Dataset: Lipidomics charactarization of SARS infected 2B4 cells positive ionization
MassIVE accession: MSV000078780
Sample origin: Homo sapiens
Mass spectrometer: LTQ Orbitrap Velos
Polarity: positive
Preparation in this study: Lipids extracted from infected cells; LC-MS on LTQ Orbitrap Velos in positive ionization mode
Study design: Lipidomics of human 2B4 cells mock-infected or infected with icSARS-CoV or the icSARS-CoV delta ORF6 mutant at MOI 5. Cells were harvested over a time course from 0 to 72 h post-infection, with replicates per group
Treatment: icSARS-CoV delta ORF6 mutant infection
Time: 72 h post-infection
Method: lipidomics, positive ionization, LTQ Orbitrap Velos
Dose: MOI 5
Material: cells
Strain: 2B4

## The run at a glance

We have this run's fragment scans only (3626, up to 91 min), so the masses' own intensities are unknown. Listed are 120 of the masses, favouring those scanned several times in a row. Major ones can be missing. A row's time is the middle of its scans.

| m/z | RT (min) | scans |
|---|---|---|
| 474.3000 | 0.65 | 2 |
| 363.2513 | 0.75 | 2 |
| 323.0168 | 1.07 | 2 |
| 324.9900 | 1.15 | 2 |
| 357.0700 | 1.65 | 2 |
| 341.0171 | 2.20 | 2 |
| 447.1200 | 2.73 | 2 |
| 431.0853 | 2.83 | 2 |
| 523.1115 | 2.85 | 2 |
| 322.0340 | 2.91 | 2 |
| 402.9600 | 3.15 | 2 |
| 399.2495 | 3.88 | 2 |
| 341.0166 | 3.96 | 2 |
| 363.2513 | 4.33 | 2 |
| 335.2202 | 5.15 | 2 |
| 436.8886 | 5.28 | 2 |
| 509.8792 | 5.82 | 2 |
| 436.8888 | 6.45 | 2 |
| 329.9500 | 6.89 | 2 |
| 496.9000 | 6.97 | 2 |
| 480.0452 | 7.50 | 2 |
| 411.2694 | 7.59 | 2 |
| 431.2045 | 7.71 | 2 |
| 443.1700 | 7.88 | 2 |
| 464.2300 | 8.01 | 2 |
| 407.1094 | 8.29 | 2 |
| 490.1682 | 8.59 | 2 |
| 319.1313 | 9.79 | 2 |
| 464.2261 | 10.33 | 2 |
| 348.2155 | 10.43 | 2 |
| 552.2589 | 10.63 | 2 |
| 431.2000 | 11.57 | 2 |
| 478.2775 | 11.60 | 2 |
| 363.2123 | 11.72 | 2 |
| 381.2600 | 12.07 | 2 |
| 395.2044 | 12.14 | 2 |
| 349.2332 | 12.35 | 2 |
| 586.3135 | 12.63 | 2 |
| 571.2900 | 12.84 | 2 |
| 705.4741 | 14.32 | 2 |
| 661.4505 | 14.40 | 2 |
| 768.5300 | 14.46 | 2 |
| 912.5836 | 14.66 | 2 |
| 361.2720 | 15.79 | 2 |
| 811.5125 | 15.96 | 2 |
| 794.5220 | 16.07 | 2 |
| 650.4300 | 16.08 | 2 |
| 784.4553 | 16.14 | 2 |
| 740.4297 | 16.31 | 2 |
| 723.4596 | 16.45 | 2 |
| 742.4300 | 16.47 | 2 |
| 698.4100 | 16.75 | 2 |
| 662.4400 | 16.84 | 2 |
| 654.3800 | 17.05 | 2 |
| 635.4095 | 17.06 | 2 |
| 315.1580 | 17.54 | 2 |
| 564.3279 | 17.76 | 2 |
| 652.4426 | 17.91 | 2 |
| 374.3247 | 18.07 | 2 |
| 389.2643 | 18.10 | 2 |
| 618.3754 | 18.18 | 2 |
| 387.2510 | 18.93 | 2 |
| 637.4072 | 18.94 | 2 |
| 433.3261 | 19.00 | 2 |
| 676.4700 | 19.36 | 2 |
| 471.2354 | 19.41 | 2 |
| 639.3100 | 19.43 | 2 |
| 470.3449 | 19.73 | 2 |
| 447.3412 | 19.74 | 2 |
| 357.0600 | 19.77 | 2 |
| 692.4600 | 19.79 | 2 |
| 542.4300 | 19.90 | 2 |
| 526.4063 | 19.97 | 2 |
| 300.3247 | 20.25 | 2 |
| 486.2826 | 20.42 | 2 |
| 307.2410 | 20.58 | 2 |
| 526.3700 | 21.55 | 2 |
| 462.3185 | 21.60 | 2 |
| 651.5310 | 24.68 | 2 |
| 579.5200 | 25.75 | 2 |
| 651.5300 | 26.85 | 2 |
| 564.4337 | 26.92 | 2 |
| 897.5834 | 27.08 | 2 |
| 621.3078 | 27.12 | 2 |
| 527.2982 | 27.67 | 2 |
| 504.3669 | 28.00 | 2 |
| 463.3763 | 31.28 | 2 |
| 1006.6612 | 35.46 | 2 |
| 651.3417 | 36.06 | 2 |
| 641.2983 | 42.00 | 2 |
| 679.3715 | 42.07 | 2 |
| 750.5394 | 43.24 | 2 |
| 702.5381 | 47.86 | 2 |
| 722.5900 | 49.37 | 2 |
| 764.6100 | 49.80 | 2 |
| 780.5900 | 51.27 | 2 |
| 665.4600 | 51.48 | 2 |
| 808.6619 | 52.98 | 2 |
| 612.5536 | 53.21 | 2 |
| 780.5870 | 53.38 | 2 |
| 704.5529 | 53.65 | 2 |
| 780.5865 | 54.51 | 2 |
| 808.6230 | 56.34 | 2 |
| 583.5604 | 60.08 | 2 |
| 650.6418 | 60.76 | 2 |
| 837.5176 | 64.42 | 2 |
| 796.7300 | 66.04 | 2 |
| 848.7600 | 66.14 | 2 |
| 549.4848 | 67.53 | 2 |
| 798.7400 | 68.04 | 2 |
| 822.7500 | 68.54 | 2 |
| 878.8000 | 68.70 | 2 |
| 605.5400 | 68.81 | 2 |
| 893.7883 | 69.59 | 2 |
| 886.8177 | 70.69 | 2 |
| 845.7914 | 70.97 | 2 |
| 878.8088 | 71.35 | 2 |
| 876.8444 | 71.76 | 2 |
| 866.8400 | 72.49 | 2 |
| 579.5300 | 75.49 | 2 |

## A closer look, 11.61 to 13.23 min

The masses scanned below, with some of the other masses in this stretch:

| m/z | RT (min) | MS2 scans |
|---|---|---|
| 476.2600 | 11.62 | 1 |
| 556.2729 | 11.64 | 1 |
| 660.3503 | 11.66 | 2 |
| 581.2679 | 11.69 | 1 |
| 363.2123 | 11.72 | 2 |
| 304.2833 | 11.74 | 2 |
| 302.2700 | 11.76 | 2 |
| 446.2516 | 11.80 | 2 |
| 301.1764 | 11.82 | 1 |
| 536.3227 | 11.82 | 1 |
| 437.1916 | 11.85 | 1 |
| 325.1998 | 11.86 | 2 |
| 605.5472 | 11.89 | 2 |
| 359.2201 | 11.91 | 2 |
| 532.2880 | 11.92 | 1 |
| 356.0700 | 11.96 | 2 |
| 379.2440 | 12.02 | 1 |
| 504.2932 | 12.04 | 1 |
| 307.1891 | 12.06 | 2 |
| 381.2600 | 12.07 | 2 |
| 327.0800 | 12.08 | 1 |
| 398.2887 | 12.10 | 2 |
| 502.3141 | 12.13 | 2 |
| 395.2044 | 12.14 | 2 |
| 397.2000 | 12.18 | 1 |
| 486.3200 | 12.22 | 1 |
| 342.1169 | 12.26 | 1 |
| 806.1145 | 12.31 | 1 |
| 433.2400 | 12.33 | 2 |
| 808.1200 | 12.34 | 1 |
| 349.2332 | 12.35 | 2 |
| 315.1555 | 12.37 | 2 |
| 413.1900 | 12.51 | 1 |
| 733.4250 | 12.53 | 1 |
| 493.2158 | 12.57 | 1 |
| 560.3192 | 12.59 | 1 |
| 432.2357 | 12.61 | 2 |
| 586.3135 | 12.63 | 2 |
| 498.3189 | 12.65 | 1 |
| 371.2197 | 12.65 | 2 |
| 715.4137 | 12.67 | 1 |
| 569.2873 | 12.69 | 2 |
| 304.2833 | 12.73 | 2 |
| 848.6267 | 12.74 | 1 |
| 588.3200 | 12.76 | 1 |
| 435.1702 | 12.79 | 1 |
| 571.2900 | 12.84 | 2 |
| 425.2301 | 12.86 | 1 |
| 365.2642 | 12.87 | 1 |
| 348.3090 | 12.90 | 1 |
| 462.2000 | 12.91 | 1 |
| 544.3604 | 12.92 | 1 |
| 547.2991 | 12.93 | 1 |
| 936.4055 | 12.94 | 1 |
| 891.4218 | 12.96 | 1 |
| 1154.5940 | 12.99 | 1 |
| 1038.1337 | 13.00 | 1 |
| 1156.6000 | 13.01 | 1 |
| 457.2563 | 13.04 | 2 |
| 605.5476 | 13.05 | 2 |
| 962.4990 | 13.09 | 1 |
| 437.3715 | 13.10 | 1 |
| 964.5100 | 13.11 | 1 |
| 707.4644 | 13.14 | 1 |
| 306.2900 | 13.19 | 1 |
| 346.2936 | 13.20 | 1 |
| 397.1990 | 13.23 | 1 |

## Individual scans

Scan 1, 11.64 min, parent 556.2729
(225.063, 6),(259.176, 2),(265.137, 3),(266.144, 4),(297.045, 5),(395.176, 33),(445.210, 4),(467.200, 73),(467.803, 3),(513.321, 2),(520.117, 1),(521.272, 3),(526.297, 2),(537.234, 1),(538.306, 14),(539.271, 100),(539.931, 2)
Ion formula probably C27H42NO11+. A better scan would help confirm this. (p = 0.84).
Peak assignments: 539.271 C27H41NO10+•

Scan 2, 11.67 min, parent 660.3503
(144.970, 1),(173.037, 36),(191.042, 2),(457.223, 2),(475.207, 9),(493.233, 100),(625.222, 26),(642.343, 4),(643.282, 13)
The ion is C39H50NO8+. A better scan would help confirm this. Some main peaks are unassigned, so the spectrum may be mixed.

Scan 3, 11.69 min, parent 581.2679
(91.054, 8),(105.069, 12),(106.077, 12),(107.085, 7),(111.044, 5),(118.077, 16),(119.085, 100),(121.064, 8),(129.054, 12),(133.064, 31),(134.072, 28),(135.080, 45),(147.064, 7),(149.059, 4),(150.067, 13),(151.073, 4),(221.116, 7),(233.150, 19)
Small ions: 135.080 C9H11O+, 129.054 C6H9O3+, 121.064 C8H9O+, 119.085 C9H11+, 111.044 C6H7O2+, 107.085 C8H11+, 105.069 C8H9+, 91.054 C7H7+. Candidate ion formulas, none certain: C28H41N2O11+ 0.23.

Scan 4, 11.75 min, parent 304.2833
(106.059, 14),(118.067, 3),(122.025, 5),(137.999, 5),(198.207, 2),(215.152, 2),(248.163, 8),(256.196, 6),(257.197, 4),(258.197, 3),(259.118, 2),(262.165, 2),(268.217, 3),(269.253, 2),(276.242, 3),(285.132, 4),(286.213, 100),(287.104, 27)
Ion formula probably C17H38NO3+. A better scan would help confirm this. Some main peaks are unassigned, so the spectrum may be mixed.

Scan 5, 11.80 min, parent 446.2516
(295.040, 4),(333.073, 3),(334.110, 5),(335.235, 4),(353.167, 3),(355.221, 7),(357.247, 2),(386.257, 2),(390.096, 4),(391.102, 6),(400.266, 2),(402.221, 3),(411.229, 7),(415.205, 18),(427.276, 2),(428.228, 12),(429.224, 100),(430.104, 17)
C25H36NO6+; most likely C25H32O6 as [M+NH4]+. No structure assigned. A better scan would help confirm this. (p = 0.71).
Peak assignments: 335.235 C24H31O+ (loss of CH5NO5) | 429.224 C25H33O6+ (loss of NH3)

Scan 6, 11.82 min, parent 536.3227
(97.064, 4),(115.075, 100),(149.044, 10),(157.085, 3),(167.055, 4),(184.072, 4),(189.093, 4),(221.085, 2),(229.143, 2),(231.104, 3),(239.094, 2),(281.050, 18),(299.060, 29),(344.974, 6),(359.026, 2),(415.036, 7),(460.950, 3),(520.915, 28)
Small ions: 149.044 C5H9O5+, 115.075 C6H11O2+.

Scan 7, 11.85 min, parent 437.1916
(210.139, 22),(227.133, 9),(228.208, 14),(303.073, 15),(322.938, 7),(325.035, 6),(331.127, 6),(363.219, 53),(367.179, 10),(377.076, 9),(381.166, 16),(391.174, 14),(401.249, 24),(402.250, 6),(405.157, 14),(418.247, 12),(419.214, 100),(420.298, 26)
Ion formula probably C24H30NaO6+.

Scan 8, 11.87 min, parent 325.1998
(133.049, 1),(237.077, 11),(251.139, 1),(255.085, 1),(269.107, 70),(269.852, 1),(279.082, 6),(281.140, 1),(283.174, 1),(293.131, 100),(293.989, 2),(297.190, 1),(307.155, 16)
Ion formula probably C18H29O5+. A better scan would help confirm this. Some main peaks are unassigned, so the spectrum may be mixed.

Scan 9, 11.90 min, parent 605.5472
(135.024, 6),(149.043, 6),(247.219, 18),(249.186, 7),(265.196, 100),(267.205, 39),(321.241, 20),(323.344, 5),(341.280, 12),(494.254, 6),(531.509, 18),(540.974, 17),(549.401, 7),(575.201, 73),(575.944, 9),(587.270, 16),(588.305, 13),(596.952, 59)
The ion is C39H73O4+. A better scan would help confirm this.

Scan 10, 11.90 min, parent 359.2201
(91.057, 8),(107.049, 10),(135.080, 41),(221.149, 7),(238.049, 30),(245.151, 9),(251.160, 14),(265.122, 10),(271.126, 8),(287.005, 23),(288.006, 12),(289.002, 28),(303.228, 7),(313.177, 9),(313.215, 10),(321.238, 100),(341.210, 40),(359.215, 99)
Losses from the precursor: H2O to 341.210. Small ions: 135.080 C9H11O+, 107.049 C7H7O+.

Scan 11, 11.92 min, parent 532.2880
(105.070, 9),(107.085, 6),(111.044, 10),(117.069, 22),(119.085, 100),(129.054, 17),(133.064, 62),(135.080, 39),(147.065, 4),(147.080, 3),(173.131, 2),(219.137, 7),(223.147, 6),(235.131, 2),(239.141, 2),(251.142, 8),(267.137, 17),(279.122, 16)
Candidate ion formulas, none certain: C29H42NO8+ 0.88. Under C29H42NO8+: fragment formulas: 279.122 C15H19O5+, 267.137 C18H19O2+, 251.142 C18H19O+, 223.147 C17H19+, 219.137 C14H19O2+, 147.065 C6H11O4+, 135.080 C9H11O+, 133.064 C9H9O+, 129.054 C6H9O3+, 119.085 C9H11+, 117.069 C9H9+, 111.044 C6H7O2+, 107.085 C8H11+, 105.070 C8H9+.

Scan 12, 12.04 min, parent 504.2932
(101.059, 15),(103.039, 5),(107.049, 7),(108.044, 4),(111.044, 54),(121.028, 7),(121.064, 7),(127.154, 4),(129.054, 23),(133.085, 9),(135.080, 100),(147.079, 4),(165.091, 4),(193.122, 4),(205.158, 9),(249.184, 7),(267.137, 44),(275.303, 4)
Candidate ion formulas, none certain: C28H42NO7+ 0.79. Under C28H42NO7+: fragments: 267.137 C18H19O2+, 249.184 C16H25O2+, 205.158 C14H21O+, 193.122 C12H17O2+, 165.091 C10H13O2+, 135.080 C9H11O+, 129.054 C6H9O3+, 121.064 C8H9O+, 121.028 C7H5O2+, 111.044 C6H7O2+, 107.049 C7H7O+, 103.039 C4H7O3+, 101.059 C5H9O2+.

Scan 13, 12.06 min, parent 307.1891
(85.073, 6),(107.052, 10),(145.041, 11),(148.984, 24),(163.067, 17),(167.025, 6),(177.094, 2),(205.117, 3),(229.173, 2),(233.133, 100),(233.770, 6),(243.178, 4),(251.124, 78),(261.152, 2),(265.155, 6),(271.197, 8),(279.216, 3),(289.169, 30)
The ion is C18H27O4+. A better scan would help confirm this. Some main peaks are unassigned, so the spectrum may be mixed.

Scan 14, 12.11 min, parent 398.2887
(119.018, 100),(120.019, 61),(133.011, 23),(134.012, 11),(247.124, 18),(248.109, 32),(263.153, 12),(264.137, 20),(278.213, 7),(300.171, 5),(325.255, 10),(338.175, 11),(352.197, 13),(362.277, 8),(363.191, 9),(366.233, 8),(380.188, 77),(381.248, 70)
Ion formula probably C22H40NO5+. A better scan would help confirm this. Some main peaks are unassigned, so the spectrum may be mixed.

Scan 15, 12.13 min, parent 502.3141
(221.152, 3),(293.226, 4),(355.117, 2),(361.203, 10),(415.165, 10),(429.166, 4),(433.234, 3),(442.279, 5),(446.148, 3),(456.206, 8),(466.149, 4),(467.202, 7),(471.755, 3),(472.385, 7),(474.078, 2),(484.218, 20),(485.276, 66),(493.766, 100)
Ion formula probably C29H44NO6+. A better scan would help confirm this. Some main peaks are unassigned, so the spectrum may be mixed.

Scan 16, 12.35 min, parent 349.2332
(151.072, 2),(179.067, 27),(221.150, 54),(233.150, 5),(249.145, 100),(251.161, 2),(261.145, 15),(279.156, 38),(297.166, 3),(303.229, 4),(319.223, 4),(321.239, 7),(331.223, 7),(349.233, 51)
Candidate ion formulas, none certain: C19H34NaO4+ 0.38.

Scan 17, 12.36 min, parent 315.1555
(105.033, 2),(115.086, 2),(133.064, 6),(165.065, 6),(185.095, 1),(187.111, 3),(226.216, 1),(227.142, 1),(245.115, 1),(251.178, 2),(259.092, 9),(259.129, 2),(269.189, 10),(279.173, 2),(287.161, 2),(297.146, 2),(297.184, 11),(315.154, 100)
Losses from the precursor: H2O to 297.146, CO to 287.161, C4H8 to 259.092. Small ions: 115.086 C5H11N2O+.

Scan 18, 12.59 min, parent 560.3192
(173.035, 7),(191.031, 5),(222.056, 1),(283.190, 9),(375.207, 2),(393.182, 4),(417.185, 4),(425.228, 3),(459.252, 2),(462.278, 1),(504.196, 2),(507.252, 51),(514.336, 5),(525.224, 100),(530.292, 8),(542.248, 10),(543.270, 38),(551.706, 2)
Ion formula probably C31H46NO8+. A better scan would help confirm this. Some main peaks are unassigned, so the spectrum may be mixed.

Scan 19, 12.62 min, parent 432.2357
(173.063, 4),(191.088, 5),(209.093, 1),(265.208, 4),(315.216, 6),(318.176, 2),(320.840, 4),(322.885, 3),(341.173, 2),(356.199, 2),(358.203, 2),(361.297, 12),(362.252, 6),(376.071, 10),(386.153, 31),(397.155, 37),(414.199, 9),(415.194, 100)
Ion formula probably C24H34NO6+. A better scan would help confirm this. Some main peaks are unassigned, so the spectrum may be mixed.

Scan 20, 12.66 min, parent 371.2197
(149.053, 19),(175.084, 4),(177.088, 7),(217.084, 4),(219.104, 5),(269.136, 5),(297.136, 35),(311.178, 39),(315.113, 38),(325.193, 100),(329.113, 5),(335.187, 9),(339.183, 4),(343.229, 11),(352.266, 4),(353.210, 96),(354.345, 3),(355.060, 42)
Ion formula probably C23H31O4+. Some main peaks are unassigned, so the spectrum may be mixed.

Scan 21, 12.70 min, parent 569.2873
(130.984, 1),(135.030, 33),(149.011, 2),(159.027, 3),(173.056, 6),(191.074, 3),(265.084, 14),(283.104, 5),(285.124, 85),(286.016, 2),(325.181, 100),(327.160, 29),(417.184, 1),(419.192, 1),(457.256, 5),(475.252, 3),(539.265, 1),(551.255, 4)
Ion formula probably C36H41O6+. A better scan would help confirm this.

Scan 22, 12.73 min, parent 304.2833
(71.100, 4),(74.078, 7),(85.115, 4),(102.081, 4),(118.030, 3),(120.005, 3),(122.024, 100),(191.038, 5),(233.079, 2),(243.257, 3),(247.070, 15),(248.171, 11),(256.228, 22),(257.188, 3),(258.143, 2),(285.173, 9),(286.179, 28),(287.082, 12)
Ion formula probably C17H38NO3+.

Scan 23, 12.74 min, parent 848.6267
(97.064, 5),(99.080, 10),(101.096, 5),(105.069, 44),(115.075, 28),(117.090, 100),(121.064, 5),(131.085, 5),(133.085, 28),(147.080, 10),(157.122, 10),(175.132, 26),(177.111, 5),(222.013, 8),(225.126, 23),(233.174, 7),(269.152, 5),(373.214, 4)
[M+NH4]+ of C42H86O15, probably CC(O)COC(C)COC(C)COC(C)COC(C)COC(C)COC(C)COC(C)COC(C)COC(C)COC(C)COC(C)COC(C)COC(C)CO. (p = 0.72). Class: Organooxygen compounds.
Peak assignments: 97.064 C6H9O+ | 99.080 C6H11O+ | 101.096 C6H13O+ | 105.069 C8H9+ | 115.075 C6H11O2+ | 117.090 C6H13O2+ | 121.064 C8H9O+ | 131.085 C10H11+ | 133.085 C6H13O3+ | 147.080 C10H11O+ | 157.122 C9H17O2+ | 175.132 C9H19O3+ | 177.111 C8H17O4+ | 225.126 C16H17O+ | 233.174 C12H25O4+ | 269.152 C18H21O2+ | 373.214 C26H29O2+
Possible structures for C42H86O15 [M+NH4]+ (probability): 72% CC(O)COC(C)COC(C)COC(C)COC(C)COC(C)COC(C)COC(C)COC(C)COC(C)COC(C)COC(C)COC(C)COC(C)CO | 5% OCCCOCCCOCCCOCCCOCCCOCCCOCCCOCCCOCCCOCCCOCCCOCCCOCCCOCCCO | 23% not listed

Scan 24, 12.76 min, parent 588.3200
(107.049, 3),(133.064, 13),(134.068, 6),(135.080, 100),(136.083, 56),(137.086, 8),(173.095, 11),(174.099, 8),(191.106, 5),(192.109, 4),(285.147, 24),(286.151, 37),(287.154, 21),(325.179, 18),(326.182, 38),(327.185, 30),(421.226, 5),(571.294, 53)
Ion formula probably C36H44NO6+. What was isolated is the M+2 isotope of that ion.

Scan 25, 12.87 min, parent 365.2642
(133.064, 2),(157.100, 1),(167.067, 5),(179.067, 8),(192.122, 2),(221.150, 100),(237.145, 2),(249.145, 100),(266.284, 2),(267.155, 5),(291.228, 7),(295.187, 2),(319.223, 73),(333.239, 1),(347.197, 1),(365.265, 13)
Losses from the precursor: C2H6O to 319.223. Candidate ion formulas, none certain: C20H36F3O2+ 0.29; C20H38NaO4+ 0.21.

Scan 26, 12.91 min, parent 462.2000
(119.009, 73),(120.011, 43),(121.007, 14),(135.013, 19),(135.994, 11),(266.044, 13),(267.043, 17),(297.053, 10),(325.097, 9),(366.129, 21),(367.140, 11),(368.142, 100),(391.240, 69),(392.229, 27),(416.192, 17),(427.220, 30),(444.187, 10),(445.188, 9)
Ion formula probably C26H28N3O5+. A better scan would help confirm this. Some main peaks are unassigned, so the spectrum may be mixed.

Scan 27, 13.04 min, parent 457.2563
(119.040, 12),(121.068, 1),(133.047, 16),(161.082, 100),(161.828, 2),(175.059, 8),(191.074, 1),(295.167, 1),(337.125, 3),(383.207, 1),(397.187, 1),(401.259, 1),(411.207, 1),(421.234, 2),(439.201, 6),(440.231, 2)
Ion formula probably C27H37O6+. A better scan would help confirm this.

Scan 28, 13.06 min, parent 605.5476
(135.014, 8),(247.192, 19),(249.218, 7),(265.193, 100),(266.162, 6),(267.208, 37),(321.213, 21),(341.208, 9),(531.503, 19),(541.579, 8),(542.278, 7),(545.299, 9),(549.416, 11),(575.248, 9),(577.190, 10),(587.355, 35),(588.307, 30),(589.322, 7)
The ion is C39H73O4+. A better scan would help confirm this.

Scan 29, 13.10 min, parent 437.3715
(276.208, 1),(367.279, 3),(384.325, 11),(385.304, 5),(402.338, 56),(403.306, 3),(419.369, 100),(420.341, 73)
Ion formula probably C26H49N2O3+. A better scan would help confirm this.

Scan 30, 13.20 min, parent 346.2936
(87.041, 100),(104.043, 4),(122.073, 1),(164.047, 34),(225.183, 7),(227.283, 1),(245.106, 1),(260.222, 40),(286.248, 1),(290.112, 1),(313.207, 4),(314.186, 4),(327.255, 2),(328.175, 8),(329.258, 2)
The ion is C19H40NO4+. A better scan would help confirm this. Some main peaks are unassigned, so the spectrum may be mixed.

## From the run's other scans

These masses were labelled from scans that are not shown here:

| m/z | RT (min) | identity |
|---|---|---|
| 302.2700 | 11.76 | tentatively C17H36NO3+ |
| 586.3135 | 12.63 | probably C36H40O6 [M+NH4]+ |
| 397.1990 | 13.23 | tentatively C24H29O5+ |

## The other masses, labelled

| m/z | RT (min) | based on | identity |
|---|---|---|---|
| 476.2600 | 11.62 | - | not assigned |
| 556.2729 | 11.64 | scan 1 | tentatively C27H42NO11+ |
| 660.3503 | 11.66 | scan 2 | probably C39H50NO8+ (the spectrum may be mixed) |
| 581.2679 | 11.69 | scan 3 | not assigned |
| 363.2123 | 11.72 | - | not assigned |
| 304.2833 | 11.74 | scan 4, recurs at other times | tentatively C17H38NO3+ (the spectrum may be mixed) (perhaps background, or a peak's tail) |
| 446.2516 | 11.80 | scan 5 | probably C25H32O6 [M+NH4]+ |
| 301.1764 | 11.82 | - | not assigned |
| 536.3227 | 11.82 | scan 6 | not assigned |
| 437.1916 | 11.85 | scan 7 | tentatively C24H30NaO6+ |
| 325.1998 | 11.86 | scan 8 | tentatively C18H29O5+ (the spectrum may be mixed) |
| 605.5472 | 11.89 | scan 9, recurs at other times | probably C39H73O4+ (perhaps background, or a peak's tail) |
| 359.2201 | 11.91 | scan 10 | not assigned |
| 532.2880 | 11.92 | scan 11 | not assigned |
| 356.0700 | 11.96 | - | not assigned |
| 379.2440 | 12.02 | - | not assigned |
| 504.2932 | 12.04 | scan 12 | not assigned |
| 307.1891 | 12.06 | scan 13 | probably C18H27O4+ (the spectrum may be mixed) |
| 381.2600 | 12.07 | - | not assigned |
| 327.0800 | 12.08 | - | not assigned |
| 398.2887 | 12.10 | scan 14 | tentatively C22H40NO5+ (the spectrum may be mixed) |
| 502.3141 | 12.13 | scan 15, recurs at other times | tentatively C29H44NO6+ (the spectrum may be mixed) (perhaps background, or a peak's tail) |
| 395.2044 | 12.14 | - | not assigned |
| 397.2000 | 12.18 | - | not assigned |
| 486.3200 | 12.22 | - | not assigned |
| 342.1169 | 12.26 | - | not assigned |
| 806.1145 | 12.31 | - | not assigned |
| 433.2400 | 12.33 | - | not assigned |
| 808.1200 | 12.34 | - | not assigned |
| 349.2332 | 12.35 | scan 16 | not assigned |
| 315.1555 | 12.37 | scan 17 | not assigned |
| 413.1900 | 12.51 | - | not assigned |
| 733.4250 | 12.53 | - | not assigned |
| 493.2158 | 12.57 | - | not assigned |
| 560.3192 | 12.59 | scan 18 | tentatively C31H46NO8+ (the spectrum may be mixed) |
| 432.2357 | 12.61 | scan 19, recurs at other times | tentatively C24H34NO6+ (the spectrum may be mixed) (perhaps background, or a peak's tail) |
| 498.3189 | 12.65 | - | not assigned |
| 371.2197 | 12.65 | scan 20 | tentatively C23H31O4+ (the spectrum may be mixed) |
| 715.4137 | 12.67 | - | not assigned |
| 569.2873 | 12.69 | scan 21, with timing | probably [M+H]+ of the molecule that gives 586.3135 (C36H40O6) |
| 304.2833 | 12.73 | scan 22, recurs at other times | tentatively C17H38NO3+ (perhaps background, or a peak's tail) |
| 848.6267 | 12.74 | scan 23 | likely CC(O)COC(C)COC(C)COC(C)COC(C)COC(C)COC(C)COC(C)COC(C)COC(C)COC(C)COC(C)COC(C)COC(C)CO, C42H86O15 [M+NH4]+, usually a lab contaminant |
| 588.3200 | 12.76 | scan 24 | perhaps an isotope peak of C36H44NO6+ |
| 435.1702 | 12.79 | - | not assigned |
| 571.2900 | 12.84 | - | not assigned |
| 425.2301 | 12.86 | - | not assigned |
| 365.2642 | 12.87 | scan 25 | not assigned |
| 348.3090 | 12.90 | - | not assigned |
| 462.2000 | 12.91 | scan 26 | tentatively C26H28N3O5+ (the spectrum may be mixed) |
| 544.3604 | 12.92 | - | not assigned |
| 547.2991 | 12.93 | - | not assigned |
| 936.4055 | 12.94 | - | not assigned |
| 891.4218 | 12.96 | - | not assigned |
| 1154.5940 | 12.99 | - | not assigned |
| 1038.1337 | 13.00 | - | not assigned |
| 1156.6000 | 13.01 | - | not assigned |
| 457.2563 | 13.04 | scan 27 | tentatively C27H37O6+ |
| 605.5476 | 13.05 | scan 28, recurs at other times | probably C39H73O4+ (perhaps background, or a peak's tail) |
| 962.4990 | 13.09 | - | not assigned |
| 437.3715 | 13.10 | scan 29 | tentatively C26H49N2O3+ |
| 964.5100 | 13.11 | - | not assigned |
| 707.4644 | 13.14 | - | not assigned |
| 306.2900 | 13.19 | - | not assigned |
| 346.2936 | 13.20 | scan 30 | probably C19H40NO4+ (the spectrum may be mixed) |

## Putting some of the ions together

- At 12.63 min, 2 masses probably come from one molecule, C36H40O6: 586.3135 [M+NH4]+ and 569.2873 [M+H]+.